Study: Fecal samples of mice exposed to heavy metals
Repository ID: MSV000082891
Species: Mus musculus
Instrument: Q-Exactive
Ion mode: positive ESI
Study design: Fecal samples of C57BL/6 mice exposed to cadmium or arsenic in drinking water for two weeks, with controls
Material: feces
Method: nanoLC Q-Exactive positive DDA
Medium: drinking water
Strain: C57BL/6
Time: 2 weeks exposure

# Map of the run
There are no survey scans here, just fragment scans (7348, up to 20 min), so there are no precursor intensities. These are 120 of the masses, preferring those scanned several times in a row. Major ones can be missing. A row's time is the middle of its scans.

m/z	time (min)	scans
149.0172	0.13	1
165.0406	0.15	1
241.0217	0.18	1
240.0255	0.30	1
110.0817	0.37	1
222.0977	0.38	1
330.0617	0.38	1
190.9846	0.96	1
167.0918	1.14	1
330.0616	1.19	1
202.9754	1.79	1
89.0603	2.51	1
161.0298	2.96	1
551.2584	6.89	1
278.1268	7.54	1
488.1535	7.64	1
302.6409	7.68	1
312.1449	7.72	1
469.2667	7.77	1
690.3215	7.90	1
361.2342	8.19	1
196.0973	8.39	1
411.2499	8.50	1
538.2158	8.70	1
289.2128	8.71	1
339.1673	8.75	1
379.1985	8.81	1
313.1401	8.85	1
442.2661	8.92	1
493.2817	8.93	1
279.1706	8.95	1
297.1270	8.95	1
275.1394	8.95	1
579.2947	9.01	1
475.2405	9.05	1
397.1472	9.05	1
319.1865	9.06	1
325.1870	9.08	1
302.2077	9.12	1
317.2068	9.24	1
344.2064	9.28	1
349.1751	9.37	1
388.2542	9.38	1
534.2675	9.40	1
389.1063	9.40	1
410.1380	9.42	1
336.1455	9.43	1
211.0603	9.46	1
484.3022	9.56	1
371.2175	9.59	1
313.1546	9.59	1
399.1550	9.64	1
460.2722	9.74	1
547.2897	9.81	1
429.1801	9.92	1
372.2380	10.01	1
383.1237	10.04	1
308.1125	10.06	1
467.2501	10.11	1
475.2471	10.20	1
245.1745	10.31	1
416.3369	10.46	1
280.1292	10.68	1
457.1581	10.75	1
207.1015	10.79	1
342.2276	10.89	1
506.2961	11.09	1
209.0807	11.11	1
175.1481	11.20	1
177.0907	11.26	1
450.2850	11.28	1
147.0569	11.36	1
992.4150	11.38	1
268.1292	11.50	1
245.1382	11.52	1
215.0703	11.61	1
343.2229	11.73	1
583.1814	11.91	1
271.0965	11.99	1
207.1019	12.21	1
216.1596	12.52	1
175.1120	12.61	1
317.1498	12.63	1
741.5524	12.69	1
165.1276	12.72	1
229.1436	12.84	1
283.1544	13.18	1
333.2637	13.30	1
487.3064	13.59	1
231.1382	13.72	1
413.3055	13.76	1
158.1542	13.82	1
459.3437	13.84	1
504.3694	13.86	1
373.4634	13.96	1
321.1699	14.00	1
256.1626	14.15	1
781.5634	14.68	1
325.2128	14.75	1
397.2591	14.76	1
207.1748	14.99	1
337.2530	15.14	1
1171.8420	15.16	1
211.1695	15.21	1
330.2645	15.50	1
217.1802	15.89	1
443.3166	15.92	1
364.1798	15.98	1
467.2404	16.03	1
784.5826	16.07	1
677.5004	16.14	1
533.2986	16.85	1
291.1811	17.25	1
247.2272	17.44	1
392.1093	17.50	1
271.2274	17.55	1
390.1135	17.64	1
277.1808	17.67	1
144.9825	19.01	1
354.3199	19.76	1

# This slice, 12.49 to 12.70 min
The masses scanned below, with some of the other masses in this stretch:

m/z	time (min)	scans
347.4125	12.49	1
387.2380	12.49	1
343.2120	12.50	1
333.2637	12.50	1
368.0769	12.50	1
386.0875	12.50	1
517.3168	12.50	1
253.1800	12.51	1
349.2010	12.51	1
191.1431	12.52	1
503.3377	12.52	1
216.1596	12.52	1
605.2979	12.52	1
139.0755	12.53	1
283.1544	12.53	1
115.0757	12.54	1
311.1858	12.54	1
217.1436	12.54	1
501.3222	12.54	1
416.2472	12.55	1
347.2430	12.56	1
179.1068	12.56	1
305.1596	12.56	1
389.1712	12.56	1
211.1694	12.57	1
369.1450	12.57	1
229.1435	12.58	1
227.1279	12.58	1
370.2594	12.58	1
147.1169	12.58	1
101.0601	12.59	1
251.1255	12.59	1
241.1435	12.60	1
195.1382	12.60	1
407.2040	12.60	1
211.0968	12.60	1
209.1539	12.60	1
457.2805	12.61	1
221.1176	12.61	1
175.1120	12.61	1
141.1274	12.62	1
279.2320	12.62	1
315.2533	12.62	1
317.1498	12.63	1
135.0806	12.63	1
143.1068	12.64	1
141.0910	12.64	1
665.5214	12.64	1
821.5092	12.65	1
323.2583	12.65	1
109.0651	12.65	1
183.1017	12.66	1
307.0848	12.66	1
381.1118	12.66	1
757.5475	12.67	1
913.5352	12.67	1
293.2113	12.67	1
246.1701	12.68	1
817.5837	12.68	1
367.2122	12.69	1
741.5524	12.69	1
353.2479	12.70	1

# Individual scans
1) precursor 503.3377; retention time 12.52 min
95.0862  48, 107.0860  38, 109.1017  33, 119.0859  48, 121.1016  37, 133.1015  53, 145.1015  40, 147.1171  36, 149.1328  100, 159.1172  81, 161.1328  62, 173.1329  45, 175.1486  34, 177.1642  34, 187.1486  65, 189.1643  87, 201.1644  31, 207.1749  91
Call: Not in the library, but it fragments like Bridgesigenin A (CC1(CO)CC2C3=CCC4C5(C)CCC(O)C(C)(C)C5CCC4(C)C3(C)C3CC2(CC1O)C(=O)O3) offset by +15.9949 = +O. Formula C30H46O6, [M+H]+. The scaffold is a hypothesis.
Peak assignments:
- 107.0860 = C8H11+
- 109.1017 = C8H13+
- 119.0859 = C9H11+
- 121.1016 = C9H13+
- 133.1015 = C10H13+
- 145.1015 = C11H13+
- 147.1171 = C11H15+
- 149.1328 = C11H17+
- 159.1172 = C12H15+
- 161.1328 = C12H17+
- 173.1329 = C13H17+
- 175.1486 = C13H19+
- 177.1642 = C13H21+
- 187.1486 = C14H19+
- 189.1643 = C14H21+
- 201.1644 = C15H21+
- 207.1749 = C14H23O+

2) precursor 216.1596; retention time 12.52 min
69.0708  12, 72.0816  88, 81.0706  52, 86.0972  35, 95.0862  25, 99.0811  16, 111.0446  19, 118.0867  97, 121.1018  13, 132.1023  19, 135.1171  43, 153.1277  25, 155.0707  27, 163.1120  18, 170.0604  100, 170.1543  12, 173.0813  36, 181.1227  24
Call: The ion is C11H22NO3+.
Peak assignments:
- 69.0708 = C5H9+
- 72.0816 = C4H10N+
- 81.0706 = C6H9+
- 86.0972 = C5H12N+
- 95.0862 = C7H11+
- 99.0811 = C6H11O+
- 111.0446 = C6H7O2+
- 118.0867 = C5H12NO2+ (loss of C6H10O)
- 121.1018 = C9H13+
- 132.1023 = C6H14NO2+ (loss of C5H8O)
- 135.1171 = C10H15+
- 153.1277 = C10H17O+ (loss of CH5NO2)
- 163.1120 = C11H15O+ (loss of 2 H2O + NH3)
- 170.1543 = C10H20NO+ (loss of CH2O2)
- 181.1227 = C11H17O2+ (loss of H2O + NH3)

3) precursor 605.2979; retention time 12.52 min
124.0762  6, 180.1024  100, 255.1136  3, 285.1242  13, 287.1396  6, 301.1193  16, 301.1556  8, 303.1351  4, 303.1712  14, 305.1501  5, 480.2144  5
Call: Ion C33H41N4O7+, likely [M+H]+ of C33H40N4O7; structure open.
Peak assignments:
- 124.0762 = C7H10NO+
- 180.1024 = C10H14NO2+
- 285.1242 = C16H17N2O3+
- 287.1396 = C16H19N2O3+
- 301.1193 = C16H17N2O4+
- 301.1556 = C17H21N2O3+
- 303.1351 = C16H19N2O4+
- 303.1712 = C17H23N2O3+
- 305.1501 = C16H21N2O4+
- 480.2144 = C26H30N3O6+

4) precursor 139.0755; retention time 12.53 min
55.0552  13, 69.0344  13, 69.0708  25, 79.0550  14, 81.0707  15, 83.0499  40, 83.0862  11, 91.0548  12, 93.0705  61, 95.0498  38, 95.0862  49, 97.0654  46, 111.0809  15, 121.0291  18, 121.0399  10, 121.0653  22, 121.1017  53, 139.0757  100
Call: Ion C8H11O2+, likely [M+H]+ of C8H10O2; structure open.
Peak assignments:
- 55.0552 = C4H7+ (loss of C4H4O2)
- 69.0344 = C4H5O+ (loss of C4H6O)
- 69.0708 = C5H9+ (loss of C3H2O2)
- 79.0550 = C6H7+ (loss of C2H4O2)
- 81.0707 = C6H9+ (loss of C2H2O2)
- 83.0499 = C5H7O+ (loss of C3H4O)
- 83.0862 = C6H11+ (loss of C2O2)
- 91.0548 = C7H7+ (loss of CH4O2)
- 93.0705 = C7H9+ (loss of CH2O2)
- 95.0498 = C6H7O+ (loss of C2H4O)
- 95.0862 = C7H11+ (loss of CO2)
- 97.0654 = C6H9O+ (loss of C2H2O)
- 111.0809 = C7H11O+ (loss of CO)
- 121.0653 = C8H9O+ (loss of H2O)
- 139.0757 = C8H11O2+ precursor

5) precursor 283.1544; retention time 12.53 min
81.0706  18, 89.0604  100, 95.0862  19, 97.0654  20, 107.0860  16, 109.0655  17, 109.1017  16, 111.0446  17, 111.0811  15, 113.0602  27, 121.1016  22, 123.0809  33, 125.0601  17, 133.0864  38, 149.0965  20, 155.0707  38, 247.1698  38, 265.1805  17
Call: Ion C15H23O5+, likely [M+H]+ of C15H22O5; structure open.
Candidates for C15H22O5 [M+H]+, with the chance of each:
- 15% artemisinin, CC1CCC2C(C)C(=O)OC3OC4(C)CCC1C32OO4
- 9% CC(C=CC1(O)C2(C)COC1(C)CC(O)C2)=CC(=O)O
- 3% CC1CCC2C(C)C(=O)OC23C2OOC(C)(CCC13)O2
- 73% not listed
Peak assignments:
- 81.0706 = C6H9+
- 89.0604 = C4H9O2+
- 95.0862 = C7H11+
- 97.0654 = C6H9O+
- 107.0860 = C8H11+
- 109.0655 = C7H9O+
- 109.1017 = C8H13+
- 111.0446 = C6H7O2+
- 111.0811 = C7H11O+
- 113.0602 = C6H9O2+
- 121.1016 = C9H13+
- 123.0809 = C8H11O+
- 125.0601 = C7H9O2+
- 133.0864 = C6H13O3+
- 149.0965 = C10H13O+
- 155.0707 = C8H11O3+

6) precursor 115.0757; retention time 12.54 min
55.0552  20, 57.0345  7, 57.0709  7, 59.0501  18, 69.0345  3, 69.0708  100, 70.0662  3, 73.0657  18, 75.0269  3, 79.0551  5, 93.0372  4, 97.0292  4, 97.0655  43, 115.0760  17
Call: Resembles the [M+H]+ spectrum of Mevalolactone (CC1(O)CCOC(=O)C1, m/z 131.0703); the precursor differs by -O. Formula C6H10O2, [M+H]+. Suggests one oxygen fewer (a deoxy form). Treat the relationship as a lead only.
Peak assignments:
- 55.0552 = C4H7+ (loss of C2H4O2)
- 57.0709 = C4H9+ (loss of C2H2O2)
- 59.0501 = C3H7O+ (loss of C3H4O)
- 69.0345 = C4H5O+ (loss of C2H6O)
- 69.0708 = C5H9+ (loss of CH2O2)
- 73.0657 = C4H9O+ (loss of C2H2O)
- 79.0551 = C6H7+ (loss of 2 H2O)
- 97.0655 = C6H9O+ (loss of H2O)
- 115.0760 = C6H11O2+ precursor

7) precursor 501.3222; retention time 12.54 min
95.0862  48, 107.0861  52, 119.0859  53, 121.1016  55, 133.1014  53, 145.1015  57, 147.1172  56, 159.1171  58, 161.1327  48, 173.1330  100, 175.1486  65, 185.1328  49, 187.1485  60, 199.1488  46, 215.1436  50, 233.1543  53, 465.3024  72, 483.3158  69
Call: The ion is C30H45O6+.
Peak assignments:
- 95.0862 = C7H11+
- 107.0861 = C8H11+
- 119.0859 = C9H11+
- 121.1016 = C9H13+
- 133.1014 = C10H13+
- 145.1015 = C11H13+
- 147.1172 = C11H15+
- 159.1171 = C12H15+
- 161.1327 = C12H17+
- 173.1330 = C13H17+
- 175.1486 = C13H19+
- 185.1328 = C14H17+
- 187.1485 = C14H19+
- 199.1488 = C15H19+
- 215.1436 = C15H19O+
- 233.1543 = C15H21O2+
- 465.3024 = C30H41O4+ (loss of 2 H2O)

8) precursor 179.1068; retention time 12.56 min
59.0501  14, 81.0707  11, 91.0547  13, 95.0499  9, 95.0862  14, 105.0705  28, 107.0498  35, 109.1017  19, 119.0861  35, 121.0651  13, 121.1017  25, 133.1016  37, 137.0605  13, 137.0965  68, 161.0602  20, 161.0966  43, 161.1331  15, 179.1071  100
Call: The ion is C11H15O2+.
Peak assignments:
- 59.0501 = C3H7O+
- 81.0707 = C6H9+ (loss of C5H6O2)
- 91.0547 = C7H7+ (loss of C4H8O2)
- 95.0499 = C6H7O+ (loss of C5H8O)
- 95.0862 = C7H11+ (loss of C4H4O2)
- 105.0705 = C8H9+ (loss of C3H6O2)
- 107.0498 = C7H7O+ (loss of C4H8O)
- 109.1017 = C8H13+ (loss of C3H2O2)
- 119.0861 = C9H11+ (loss of C2H4O2)
- 121.0651 = C8H9O+ (loss of C3H6O)
- 121.1017 = C9H13+ (loss of C2H2O2)
- 133.1016 = C10H13+ (loss of CH2O2)
- 137.0605 = C8H9O2+ (loss of C3H6)
- 137.0965 = C9H13O+ (loss of C2H2O)
- 161.0966 = C11H13O+ (loss of H2O)
- 179.1071 = C11H15O2+ precursor

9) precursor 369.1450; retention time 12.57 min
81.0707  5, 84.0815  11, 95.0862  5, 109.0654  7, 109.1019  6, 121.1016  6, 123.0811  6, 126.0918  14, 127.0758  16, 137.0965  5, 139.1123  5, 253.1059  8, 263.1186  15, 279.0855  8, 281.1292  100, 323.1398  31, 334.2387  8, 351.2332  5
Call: Ion C20H21N2O5+, likely [M+H]+ of C20H20N2O5; structure open.
Peak assignments:
- 81.0707 = C6H9+
- 84.0815 = C5H10N+
- 95.0862 = C7H11+
- 109.0654 = C7H9O+
- 109.1019 = C8H13+
- 121.1016 = C9H13+
- 123.0811 = C8H11O+
- 126.0918 = C7H12NO+
- 127.0758 = C7H11O2+
- 137.0965 = C9H13O+
- 139.1123 = C9H15O+
- 263.1186 = C17H15N2O+
- 281.1292 = C17H17N2O2+ (loss of C3H4O3)
- 323.1398 = C19H19N2O3+ (loss of CH2O2)

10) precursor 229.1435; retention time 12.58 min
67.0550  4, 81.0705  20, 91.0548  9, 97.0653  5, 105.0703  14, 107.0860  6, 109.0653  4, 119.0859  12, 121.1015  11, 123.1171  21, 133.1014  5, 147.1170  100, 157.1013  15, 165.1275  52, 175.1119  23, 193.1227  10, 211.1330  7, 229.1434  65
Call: C12H20O4, seen as [M+H]+: FA 12:2;O2.
Peak assignments:
- 67.0550 = C5H7+
- 81.0705 = C6H9+
- 91.0548 = C7H7+
- 97.0653 = C6H9O+
- 105.0703 = C8H9+
- 107.0860 = C8H11+
- 109.0653 = C7H9O+
- 119.0859 = C9H11+
- 121.1015 = C9H13+
- 123.1171 = C9H15+
- 133.1014 = C10H13+
- 147.1170 = C11H15+
- 157.1013 = C12H13+
- 165.1275 = C11H17O+ (loss of CH2O2 + H2O)
- 175.1119 = C12H15O+ (loss of 3 H2O)
- 193.1227 = C12H17O2+ (loss of 2 H2O)
- 229.1434 = C12H21O4+ precursor

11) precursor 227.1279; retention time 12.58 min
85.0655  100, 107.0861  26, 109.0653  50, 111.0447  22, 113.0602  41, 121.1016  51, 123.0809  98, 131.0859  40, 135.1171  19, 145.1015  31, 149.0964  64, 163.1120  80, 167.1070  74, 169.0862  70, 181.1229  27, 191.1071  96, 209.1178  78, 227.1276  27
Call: Ion C12H19O4+, likely [M+H]+ of C12H18O4; structure open.
Peak assignments:
- 85.0655 = C5H9O+
- 107.0861 = C8H11+
- 109.0653 = C7H9O+
- 111.0447 = C6H7O2+
- 113.0602 = C6H9O2+
- 121.1016 = C9H13+
- 123.0809 = C8H11O+
- 131.0859 = C10H11+
- 135.1171 = C10H15+ (loss of C2H4O4)
- 145.1015 = C11H13+
- 149.0964 = C10H13O+ (loss of C2H6O3)
- 163.1120 = C11H15O+ (loss of CH2O2 + H2O)
- 167.1070 = C10H15O2+ (loss of C2H4O2)
- 169.0862 = C9H13O3+ (loss of C3H6O)
- 181.1229 = C11H17O2+ (loss of CH2O2)
- 191.1071 = C12H15O2+ (loss of 2 H2O)
- 209.1178 = C12H17O3+ (loss of H2O)
- 227.1276 = C12H19O4+ precursor

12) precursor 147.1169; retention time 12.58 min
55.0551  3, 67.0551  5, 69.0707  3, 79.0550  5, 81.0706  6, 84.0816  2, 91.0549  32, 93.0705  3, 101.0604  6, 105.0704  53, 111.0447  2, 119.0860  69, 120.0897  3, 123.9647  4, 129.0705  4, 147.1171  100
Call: The ion is C11H15+.
Peak assignments:
- 55.0551 = C4H7+ (loss of C7H8)
- 67.0551 = C5H7+ (loss of C6H8)
- 69.0707 = C5H9+ (loss of C6H6)
- 79.0550 = C6H7+ (loss of C5H8)
- 81.0706 = C6H9+ (loss of C5H6)
- 91.0549 = C7H7+ (loss of C4H8)
- 93.0705 = C7H9+ (loss of C4H6)
- 105.0704 = C8H9+ (loss of C3H6)
- 119.0860 = C9H11+ (loss of C2H4)
- 147.1171 = C11H15+ precursor

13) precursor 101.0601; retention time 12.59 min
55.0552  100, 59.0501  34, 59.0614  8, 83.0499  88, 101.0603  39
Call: The ion is C5H9O2+.
Peak assignments:
- 55.0552 = C4H7+ (loss of CH2O2)
- 59.0501 = C3H7O+ (loss of C2H2O)
- 83.0499 = C5H7O+ (loss of H2O)
- 101.0603 = C5H9O2+ precursor

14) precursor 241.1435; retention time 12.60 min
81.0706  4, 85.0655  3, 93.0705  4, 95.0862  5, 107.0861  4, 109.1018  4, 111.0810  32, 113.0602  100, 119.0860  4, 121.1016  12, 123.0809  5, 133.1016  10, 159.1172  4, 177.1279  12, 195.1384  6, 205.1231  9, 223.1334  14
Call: Ion C13H21O4+, likely [M+H]+ of C13H20O4; structure open.
Peak assignments:
- 95.0862 = C7H11+
- 107.0861 = C8H11+
- 111.0810 = C7H11O+
- 113.0602 = C6H9O2+
- 121.1016 = C9H13+
- 123.0809 = C8H11O+
- 133.1016 = C10H13+
- 177.1279 = C12H17O+ (loss of CH2O2 + H2O)
- 195.1384 = C12H19O2+ (loss of CH2O2)
- 205.1231 = C13H17O2+ (loss of 2 H2O)
- 223.1334 = C13H19O3+ (loss of H2O)

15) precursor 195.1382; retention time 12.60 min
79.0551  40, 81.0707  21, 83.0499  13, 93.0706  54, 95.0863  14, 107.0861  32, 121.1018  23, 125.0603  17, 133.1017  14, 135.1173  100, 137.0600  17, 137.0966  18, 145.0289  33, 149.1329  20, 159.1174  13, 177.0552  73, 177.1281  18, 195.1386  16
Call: The ion is C12H19O2+.
Peak assignments:
- 79.0551 = C6H7+
- 81.0707 = C6H9+
- 83.0499 = C5H7O+
- 93.0706 = C7H9+
- 95.0863 = C7H11+
- 107.0861 = C8H11+ (loss of C4H8O2)
- 121.1018 = C9H13+ (loss of C3H6O2)
- 125.0603 = C7H9O2+ (loss of C5H10)
- 133.1017 = C10H13+ (loss of C2H6O2)
- 135.1173 = C10H15+ (loss of C2H4O2)
- 137.0600 = C8H9O2+ (loss of C4H10)
- 137.0966 = C9H13O+ (loss of C3H6O)
- 149.1329 = C11H17+ (loss of CH2O2)
- 159.1174 = C12H15+ (loss of 2 H2O)
- 177.1281 = C12H17O+ (loss of H2O)
- 195.1386 = C12H19O2+ precursor

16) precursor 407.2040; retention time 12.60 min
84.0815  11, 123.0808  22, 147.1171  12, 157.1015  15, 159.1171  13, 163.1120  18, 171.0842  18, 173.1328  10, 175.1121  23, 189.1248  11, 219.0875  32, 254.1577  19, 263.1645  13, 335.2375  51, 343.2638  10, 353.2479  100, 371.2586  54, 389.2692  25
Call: Small ions: 173.1328 C13H17+, 159.1171 C12H15+, 157.1015 C12H13+, 147.1171 C11H15+, 84.0815 C5H10N+.

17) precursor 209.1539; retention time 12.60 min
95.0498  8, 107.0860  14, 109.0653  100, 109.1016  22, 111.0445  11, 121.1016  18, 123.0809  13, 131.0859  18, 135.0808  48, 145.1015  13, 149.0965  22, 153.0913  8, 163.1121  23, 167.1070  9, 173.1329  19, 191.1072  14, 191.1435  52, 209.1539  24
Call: The ion is C13H21O2+.
Peak assignments:
- 95.0498 = C6H7O+
- 107.0860 = C8H11+
- 109.0653 = C7H9O+
- 109.1016 = C8H13+
- 111.0445 = C6H7O2+ (loss of C7H14)
- 121.1016 = C9H13+ (loss of C4H8O2)
- 123.0809 = C8H11O+ (loss of C5H10O)
- 131.0859 = C10H11+
- 135.0808 = C9H11O+ (loss of C4H10O)
- 145.1015 = C11H13+
- 149.0965 = C10H13O+ (loss of C3H8O)
- 153.0913 = C9H13O2+ (loss of C4H8)
- 163.1121 = C11H15O+ (loss of C2H6O)
- 167.1070 = C10H15O2+ (loss of C3H6)
- 173.1329 = C13H17+ (loss of 2 H2O)
- 191.1435 = C13H19O+ (loss of H2O)
- 209.1539 = C13H21O2+ precursor

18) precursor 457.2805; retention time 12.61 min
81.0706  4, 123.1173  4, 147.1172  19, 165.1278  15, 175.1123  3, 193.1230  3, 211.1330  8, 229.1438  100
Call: Comes out with scan 10, and the two masses fit one molecule, C12H20O4, as [M+H]+ there and [2M+H]+ here. The ion is then C24H41O8+.
Peak assignments:
- 81.0706 = C6H9+
- 147.1172 = C11H15+
- 165.1278 = C11H17O+
- 211.1330 = C12H19O3+
- 229.1438 = C12H21O4+

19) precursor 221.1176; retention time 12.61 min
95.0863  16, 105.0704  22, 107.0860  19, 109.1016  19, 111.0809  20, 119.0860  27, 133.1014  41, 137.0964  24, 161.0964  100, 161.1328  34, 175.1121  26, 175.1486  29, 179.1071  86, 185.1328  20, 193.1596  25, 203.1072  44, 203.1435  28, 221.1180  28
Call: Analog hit: 1,2-Dihydro-alpha-santonin | CC1=C2C3OC(=O)C(C)C3CCC2(C)CCC1=O | [M+H]+ | delta -28.0313 | -C2H4. That gives C13H16O3 ([M+H]+). The scaffold is a hypothesis.
Peak assignments:
- 95.0863 = C7H11+
- 105.0704 = C8H9+
- 107.0860 = C8H11+
- 109.1016 = C8H13+
- 111.0809 = C7H11O+
- 119.0860 = C9H11+
- 133.1014 = C10H13+ (loss of C3H4O3)
- 137.0964 = C9H13O+ (loss of C4H4O2)
- 161.0964 = C11H13O+ (loss of C2H4O2)
- 175.1121 = C12H15O+ (loss of CH2O2)
- 179.1071 = C11H15O2+ (loss of C2H2O)
- 203.1072 = C13H15O2+ (loss of H2O)
- 221.1180 = C13H17O3+ precursor

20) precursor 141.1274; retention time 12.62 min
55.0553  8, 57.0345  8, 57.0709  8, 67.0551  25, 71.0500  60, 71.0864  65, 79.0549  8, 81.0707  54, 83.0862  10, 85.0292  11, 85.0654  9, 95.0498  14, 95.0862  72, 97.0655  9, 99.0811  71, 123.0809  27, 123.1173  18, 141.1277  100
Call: Ion C9H17O+, likely [M+H]+ of C9H16O; structure open.
Candidates for C9H16O [M+H]+, with the chance of each:
- 12% 1-Nonen-4-one, C=CCC(=O)CCCCC
- 88% not listed
Peak assignments:
- 55.0553 = C4H7+ (loss of C5H10O)
- 57.0345 = C3H5O+ (loss of C6H12)
- 57.0709 = C4H9+ (loss of C5H8O)
- 67.0551 = C5H7+ (loss of C4H10O)
- 71.0500 = C4H7O+ (loss of C5H10)
- 71.0864 = C5H11+ (loss of C4H6O)
- 79.0549 = C6H7+
- 81.0707 = C6H9+ (loss of C3H8O)
- 83.0862 = C6H11+ (loss of C3H6O)
- 85.0654 = C5H9O+ (loss of C4H8)
- 95.0862 = C7H11+ (loss of C2H6O)
- 97.0655 = C6H9O+ (loss of C3H8)
- 99.0811 = C6H11O+ (loss of C3H6)
- 123.1173 = C9H15+ (loss of H2O)
- 141.1277 = C9H17O+ precursor

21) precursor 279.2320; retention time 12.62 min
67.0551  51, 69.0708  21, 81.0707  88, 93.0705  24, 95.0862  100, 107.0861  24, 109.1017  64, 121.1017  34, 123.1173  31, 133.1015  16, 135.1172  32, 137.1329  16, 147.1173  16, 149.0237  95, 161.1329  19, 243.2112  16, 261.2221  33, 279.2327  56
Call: The ion is C18H31O2+.
Peak assignments:
- 67.0551 = C5H7+
- 69.0708 = C5H9+
- 81.0707 = C6H9+
- 93.0705 = C7H9+
- 95.0862 = C7H11+
- 107.0861 = C8H11+
- 109.1017 = C8H13+
- 121.1017 = C9H13+
- 123.1173 = C9H15+
- 133.1015 = C10H13+
- 135.1172 = C10H15+
- 137.1329 = C10H17+
- 147.1173 = C11H15+
- 161.1329 = C12H17+
- 243.2112 = C18H27+ (loss of 2 H2O)
- 261.2221 = C18H29O+ (loss of H2O)
- 279.2327 = C18H31O2+ precursor

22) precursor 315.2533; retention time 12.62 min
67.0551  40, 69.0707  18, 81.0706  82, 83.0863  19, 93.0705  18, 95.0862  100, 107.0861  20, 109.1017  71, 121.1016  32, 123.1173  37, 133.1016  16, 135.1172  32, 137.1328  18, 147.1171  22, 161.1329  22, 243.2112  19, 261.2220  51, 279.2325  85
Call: Neutral losses: 2 H2O to 279.2325, 3 H2O to 261.2220. Small ions: 137.1328 C10H17+, 123.1173 C9H15+, 109.1017 C8H13+, 107.0861 C8H11+, 95.0862 C7H11+, 93.0705 C7H9+, 83.0863 C6H11+, 81.0706 C6H9+, 69.0707 C5H9+, 67.0551 C5H7+.

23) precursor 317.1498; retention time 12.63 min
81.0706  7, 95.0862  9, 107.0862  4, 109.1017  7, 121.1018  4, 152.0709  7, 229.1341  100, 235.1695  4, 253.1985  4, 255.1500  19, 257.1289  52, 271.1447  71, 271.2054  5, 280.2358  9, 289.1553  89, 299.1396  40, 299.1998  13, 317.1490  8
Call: Ion C17H21N2O4+, likely [M+H]+ of C17H20N2O4; structure open. Class: Tetrapyrroles and derivatives.
Candidates for C17H20N2O4 [M+H]+, with the chance of each:
- 11% CCC1=C(C)C(=O)NC1=Cc1[nH]c(C=O)c(CCC(=O)O)c1C (in silico)
- 5% CCC1=C(C)C(=Cc2[nH]c(C=O)c(CCC(=O)O)c2C)NC1=O (in silico)
- 84% not listed
Peak assignments:
- 81.0706 = C6H9+
- 95.0862 = C7H11+
- 109.1017 = C8H13+
- 121.1018 = C9H13+
- 152.0709 = C8H10NO2+
- 229.1341 = C14H17N2O+ (loss of C3H4O3)
- 255.1500 = C16H19N2O+ (loss of CH2O3)
- 257.1289 = C15H17N2O2+ (loss of C2H4O2)
- 271.1447 = C16H19N2O2+ (loss of CH2O2)
- 289.1553 = C16H21N2O3+ (loss of CO)
- 299.1396 = C17H19N2O3+ (loss of H2O)
- 317.1490 = C17H21N2O4+ precursor

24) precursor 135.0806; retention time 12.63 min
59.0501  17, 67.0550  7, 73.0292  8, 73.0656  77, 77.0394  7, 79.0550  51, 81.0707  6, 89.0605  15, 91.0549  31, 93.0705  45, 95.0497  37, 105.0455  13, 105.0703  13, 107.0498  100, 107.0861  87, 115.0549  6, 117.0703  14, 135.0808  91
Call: The ion is C9H11O+.
Peak assignments:
- 59.0501 = C3H7O+ (loss of C6H4)
- 67.0550 = C5H7+ (loss of C4H4O)
- 77.0394 = C6H5+ (loss of C3H6O)
- 79.0550 = C6H7+ (loss of C3H4O)
- 81.0707 = C6H9+ (loss of C3H2O)
- 91.0549 = C7H7+ (loss of C2H4O)
- 93.0705 = C7H9+ (loss of C2H2O)
- 95.0497 = C6H7O+ (loss of C3H4)
- 105.0703 = C8H9+ (loss of CH2O)
- 107.0498 = C7H7O+ (loss of C2H4)
- 107.0861 = C8H11+ (loss of CO)
- 117.0703 = C9H9+ (loss of H2O)
- 135.0808 = C9H11O+ precursor

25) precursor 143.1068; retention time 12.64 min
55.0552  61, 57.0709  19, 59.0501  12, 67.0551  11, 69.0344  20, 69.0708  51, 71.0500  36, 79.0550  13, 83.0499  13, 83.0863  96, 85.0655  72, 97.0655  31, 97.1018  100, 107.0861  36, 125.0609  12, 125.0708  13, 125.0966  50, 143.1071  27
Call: Ion C8H15O2+, likely [M+H]+ of C8H14O2; structure open.
Peak assignments:
- 55.0552 = C4H7+ (loss of C4H8O2)
- 57.0709 = C4H9+ (loss of C4H6O2)
- 59.0501 = C3H7O+ (loss of C5H8O)
- 67.0551 = C5H7+ (loss of C3H8O2)
- 69.0344 = C4H5O+ (loss of C4H10O)
- 69.0708 = C5H9+ (loss of C3H6O2)
- 71.0500 = C4H7O+ (loss of C4H8O)
- 79.0550 = C6H7+
- 83.0499 = C5H7O+ (loss of C3H8O)
- 83.0863 = C6H11+ (loss of C2H4O2)
- 85.0655 = C5H9O+ (loss of C3H6O)
- 97.0655 = C6H9O+ (loss of C2H6O)
- 97.1018 = C7H13+ (loss of CH2O2)
- 107.0861 = C8H11+ (loss of 2 H2O)
- 125.0966 = C8H13O+ (loss of H2O)
- 143.1071 = C8H15O2+ precursor

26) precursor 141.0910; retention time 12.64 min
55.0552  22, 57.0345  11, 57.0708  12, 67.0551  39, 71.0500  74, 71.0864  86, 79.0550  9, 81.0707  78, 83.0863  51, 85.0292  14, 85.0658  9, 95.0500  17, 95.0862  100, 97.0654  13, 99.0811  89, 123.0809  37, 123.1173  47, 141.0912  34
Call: The ion is C8H13O2+.
Peak assignments:
- 55.0552 = C4H7+ (loss of C4H6O2)
- 57.0345 = C3H5O+ (loss of C5H8O)
- 57.0708 = C4H9+ (loss of C4H4O2)
- 67.0551 = C5H7+ (loss of C3H6O2)
- 71.0500 = C4H7O+ (loss of C4H6O)
- 71.0864 = C5H11+ (loss of C3H2O2)
- 79.0550 = C6H7+ (loss of C2H6O2)
- 81.0707 = C6H9+ (loss of C2H4O2)
- 83.0863 = C6H11+ (loss of C2H2O2)
- 85.0292 = C4H5O2+ (loss of C4H8)
- 85.0658 = C5H9O+ (loss of C3H4O)
- 95.0500 = C6H7O+ (loss of C2H6O)
- 95.0862 = C7H11+ (loss of CH2O2)
- 97.0654 = C6H9O+ (loss of C2H4O)
- 99.0811 = C6H11O+ (loss of C2H2O)
- 123.0809 = C8H11O+ (loss of H2O)
- 141.0912 = C8H13O2+ precursor

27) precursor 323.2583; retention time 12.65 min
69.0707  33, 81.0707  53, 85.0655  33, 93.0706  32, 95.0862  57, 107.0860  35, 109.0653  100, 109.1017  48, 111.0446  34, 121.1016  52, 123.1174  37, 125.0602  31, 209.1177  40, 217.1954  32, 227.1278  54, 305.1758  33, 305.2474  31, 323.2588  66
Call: The ion is C20H35O3+.
Peak assignments:
- 69.0707 = C5H9+
- 81.0707 = C6H9+
- 85.0655 = C5H9O+
- 93.0706 = C7H9+
- 95.0862 = C7H11+
- 107.0860 = C8H11+
- 109.0653 = C7H9O+
- 109.1017 = C8H13+
- 111.0446 = C6H7O2+
- 121.1016 = C9H13+
- 123.1174 = C9H15+
- 125.0602 = C7H9O2+
- 209.1177 = C12H17O3+
- 217.1954 = C16H25+
- 305.2474 = C20H33O2+ (loss of H2O)
- 323.2588 = C20H35O3+ precursor

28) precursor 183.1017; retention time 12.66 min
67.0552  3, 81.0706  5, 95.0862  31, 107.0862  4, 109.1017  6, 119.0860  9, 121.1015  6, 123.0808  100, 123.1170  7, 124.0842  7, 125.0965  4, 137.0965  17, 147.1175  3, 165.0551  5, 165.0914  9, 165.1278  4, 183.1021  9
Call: The ion is C10H15O3+.
Peak assignments:
- 81.0706 = C6H9+
- 95.0862 = C7H11+ (loss of C3H4O3)
- 109.1017 = C8H13+ (loss of C2H2O3)
- 119.0860 = C9H11+ (loss of CH2O2 + H2O)
- 121.1015 = C9H13+ (loss of CH2O3)
- 123.0808 = C8H11O+ (loss of C2H4O2)
- 137.0965 = C9H13O+ (loss of CH2O2)
- 165.0914 = C10H13O2+ (loss of H2O)
- 183.1021 = C10H15O3+ precursor

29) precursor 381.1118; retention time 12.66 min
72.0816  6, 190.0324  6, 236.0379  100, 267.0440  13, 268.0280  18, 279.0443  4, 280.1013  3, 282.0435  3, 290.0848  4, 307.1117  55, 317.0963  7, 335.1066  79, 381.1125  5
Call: Ion C17H21N2O6S+, likely [M+H]+ of C17H20N2O6S; structure open.
Peak assignments:
- 72.0816 = C4H10N+
- 190.0324 = C10H8NOS+
- 236.0379 = C11H10NO3S+
- 267.0440 = C11H11N2O4S+
- 268.0280 = C11H10NO5S+
- 279.0443 = C12H11N2O4S+
- 290.0848 = C15H16NO3S+ (loss of C2H5NO3)
- 307.1117 = C15H19N2O3S+ (loss of C2H2O3)
- 317.0963 = C16H17N2O3S+ (loss of CH2O2 + H2O)
- 335.1066 = C16H19N2O4S+ (loss of CH2O2)
- 381.1125 = C17H21N2O6S+ precursor

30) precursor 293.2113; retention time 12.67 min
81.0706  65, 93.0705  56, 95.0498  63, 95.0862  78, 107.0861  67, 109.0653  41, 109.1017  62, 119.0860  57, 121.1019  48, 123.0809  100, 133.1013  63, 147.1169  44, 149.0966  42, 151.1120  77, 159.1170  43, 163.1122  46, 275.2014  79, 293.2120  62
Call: The ion is C18H29O3+.
Peak assignments:
- 81.0706 = C6H9+
- 93.0705 = C7H9+
- 95.0498 = C6H7O+
- 95.0862 = C7H11+
- 107.0861 = C8H11+
- 109.0653 = C7H9O+
- 109.1017 = C8H13+
- 119.0860 = C9H11+
- 121.1019 = C9H13+
- 123.0809 = C8H11O+
- 133.1013 = C10H13+
- 147.1169 = C11H15+
- 149.0966 = C10H13O+
- 151.1120 = C10H15O+
- 159.1170 = C12H15+
- 163.1122 = C11H15O+
- 275.2014 = C18H27O2+ (loss of H2O)
- 293.2120 = C18H29O3+ precursor

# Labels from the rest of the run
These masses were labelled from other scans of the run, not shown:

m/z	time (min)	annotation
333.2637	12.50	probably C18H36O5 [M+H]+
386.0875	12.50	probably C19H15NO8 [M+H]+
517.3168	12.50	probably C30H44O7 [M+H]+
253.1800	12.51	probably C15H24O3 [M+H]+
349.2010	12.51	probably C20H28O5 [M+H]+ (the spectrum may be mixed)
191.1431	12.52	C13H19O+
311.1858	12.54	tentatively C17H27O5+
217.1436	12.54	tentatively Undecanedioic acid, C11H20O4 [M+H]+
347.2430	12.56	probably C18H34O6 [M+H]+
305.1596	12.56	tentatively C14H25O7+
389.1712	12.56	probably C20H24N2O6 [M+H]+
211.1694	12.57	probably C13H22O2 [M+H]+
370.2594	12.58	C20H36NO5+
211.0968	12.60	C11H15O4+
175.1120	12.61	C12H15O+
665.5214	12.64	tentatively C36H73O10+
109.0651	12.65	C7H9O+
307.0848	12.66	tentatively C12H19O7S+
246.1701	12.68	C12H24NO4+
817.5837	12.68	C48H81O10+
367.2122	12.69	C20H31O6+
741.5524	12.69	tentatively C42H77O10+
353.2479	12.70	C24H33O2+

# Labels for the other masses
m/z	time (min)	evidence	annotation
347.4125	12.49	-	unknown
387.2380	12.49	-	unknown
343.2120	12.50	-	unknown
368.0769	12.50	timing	probably [M+H-H2O]+ of the molecule that gives 386.0875 (C19H15NO8)
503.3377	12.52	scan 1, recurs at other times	probably C30H46O6 [M+H]+ (perhaps background, or a peak's tail)
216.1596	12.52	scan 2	C11H22NO3+
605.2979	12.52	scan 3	probably C33H40N4O7 [M+H]+
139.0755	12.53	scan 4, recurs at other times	probably C8H10O2 [M+H]+ (perhaps background, or a peak's tail)
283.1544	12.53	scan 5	probably C15H22O5 [M+H]+
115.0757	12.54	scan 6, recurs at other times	probably C6H10O2 [M+H]+ (perhaps background, or a peak's tail)
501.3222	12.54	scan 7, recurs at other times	C30H45O6+ (perhaps background, or a peak's tail)
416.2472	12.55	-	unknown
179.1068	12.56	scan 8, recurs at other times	C11H15O2+ (perhaps background, or a peak's tail)
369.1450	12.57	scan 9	probably C20H20N2O5 [M+H]+
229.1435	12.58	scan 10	putatively FA 12:2;O2, C12H20O4 [M+H]+
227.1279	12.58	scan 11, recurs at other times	probably C12H18O4 [M+H]+ (perhaps background, or a peak's tail)
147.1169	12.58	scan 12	C11H15+
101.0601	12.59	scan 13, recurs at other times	C5H9O2+ (perhaps background, or a peak's tail)
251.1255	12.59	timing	probably [M+Na]+ of the molecule that gives 229.1435 (putatively FA 12:2;O2)
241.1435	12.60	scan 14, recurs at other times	probably C13H20O4 [M+H]+ (perhaps background, or a peak's tail)
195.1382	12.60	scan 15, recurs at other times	C12H19O2+ (perhaps background, or a peak's tail)
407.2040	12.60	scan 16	unknown
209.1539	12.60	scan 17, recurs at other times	C13H21O2+ (perhaps background, or a peak's tail)
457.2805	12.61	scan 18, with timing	probably [2M+H]+ of the molecule that gives 229.1435 (putatively FA 12:2;O2)
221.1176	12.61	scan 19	probably C13H16O3 [M+H]+
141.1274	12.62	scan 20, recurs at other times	probably C9H16O [M+H]+ (perhaps background, or a peak's tail)
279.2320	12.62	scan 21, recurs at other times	C18H31O2+ (perhaps background, or a peak's tail)
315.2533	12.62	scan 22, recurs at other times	unknown (perhaps background, or a peak's tail)
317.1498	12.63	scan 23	probably C17H20N2O4 [M+H]+
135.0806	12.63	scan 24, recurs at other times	C9H11O+ (perhaps background, or a peak's tail)
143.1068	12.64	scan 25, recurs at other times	probably C8H14O2 [M+H]+ (perhaps background, or a peak's tail)
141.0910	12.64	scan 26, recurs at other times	C8H13O2+ (perhaps background, or a peak's tail)
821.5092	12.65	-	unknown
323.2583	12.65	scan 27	C20H35O3+
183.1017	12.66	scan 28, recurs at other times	C10H15O3+ (perhaps background, or a peak's tail)
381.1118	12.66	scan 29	probably C17H20N2O6S [M+H]+
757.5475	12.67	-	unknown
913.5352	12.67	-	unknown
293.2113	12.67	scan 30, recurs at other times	C18H29O3+ (perhaps background, or a peak's tail)

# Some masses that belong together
- At 12.50 min, 2 masses probably come from one molecule, C19H15NO8: 386.0875 [M+H]+ and 368.0769 [M+H-H2O]+.
- At 12.58 min, 3 masses probably come from one molecule, putatively FA 12:2;O2 (C12H20O4): 229.1435 [M+H]+, 251.1255 [M+Na]+ and 457.2805 [2M+H]+.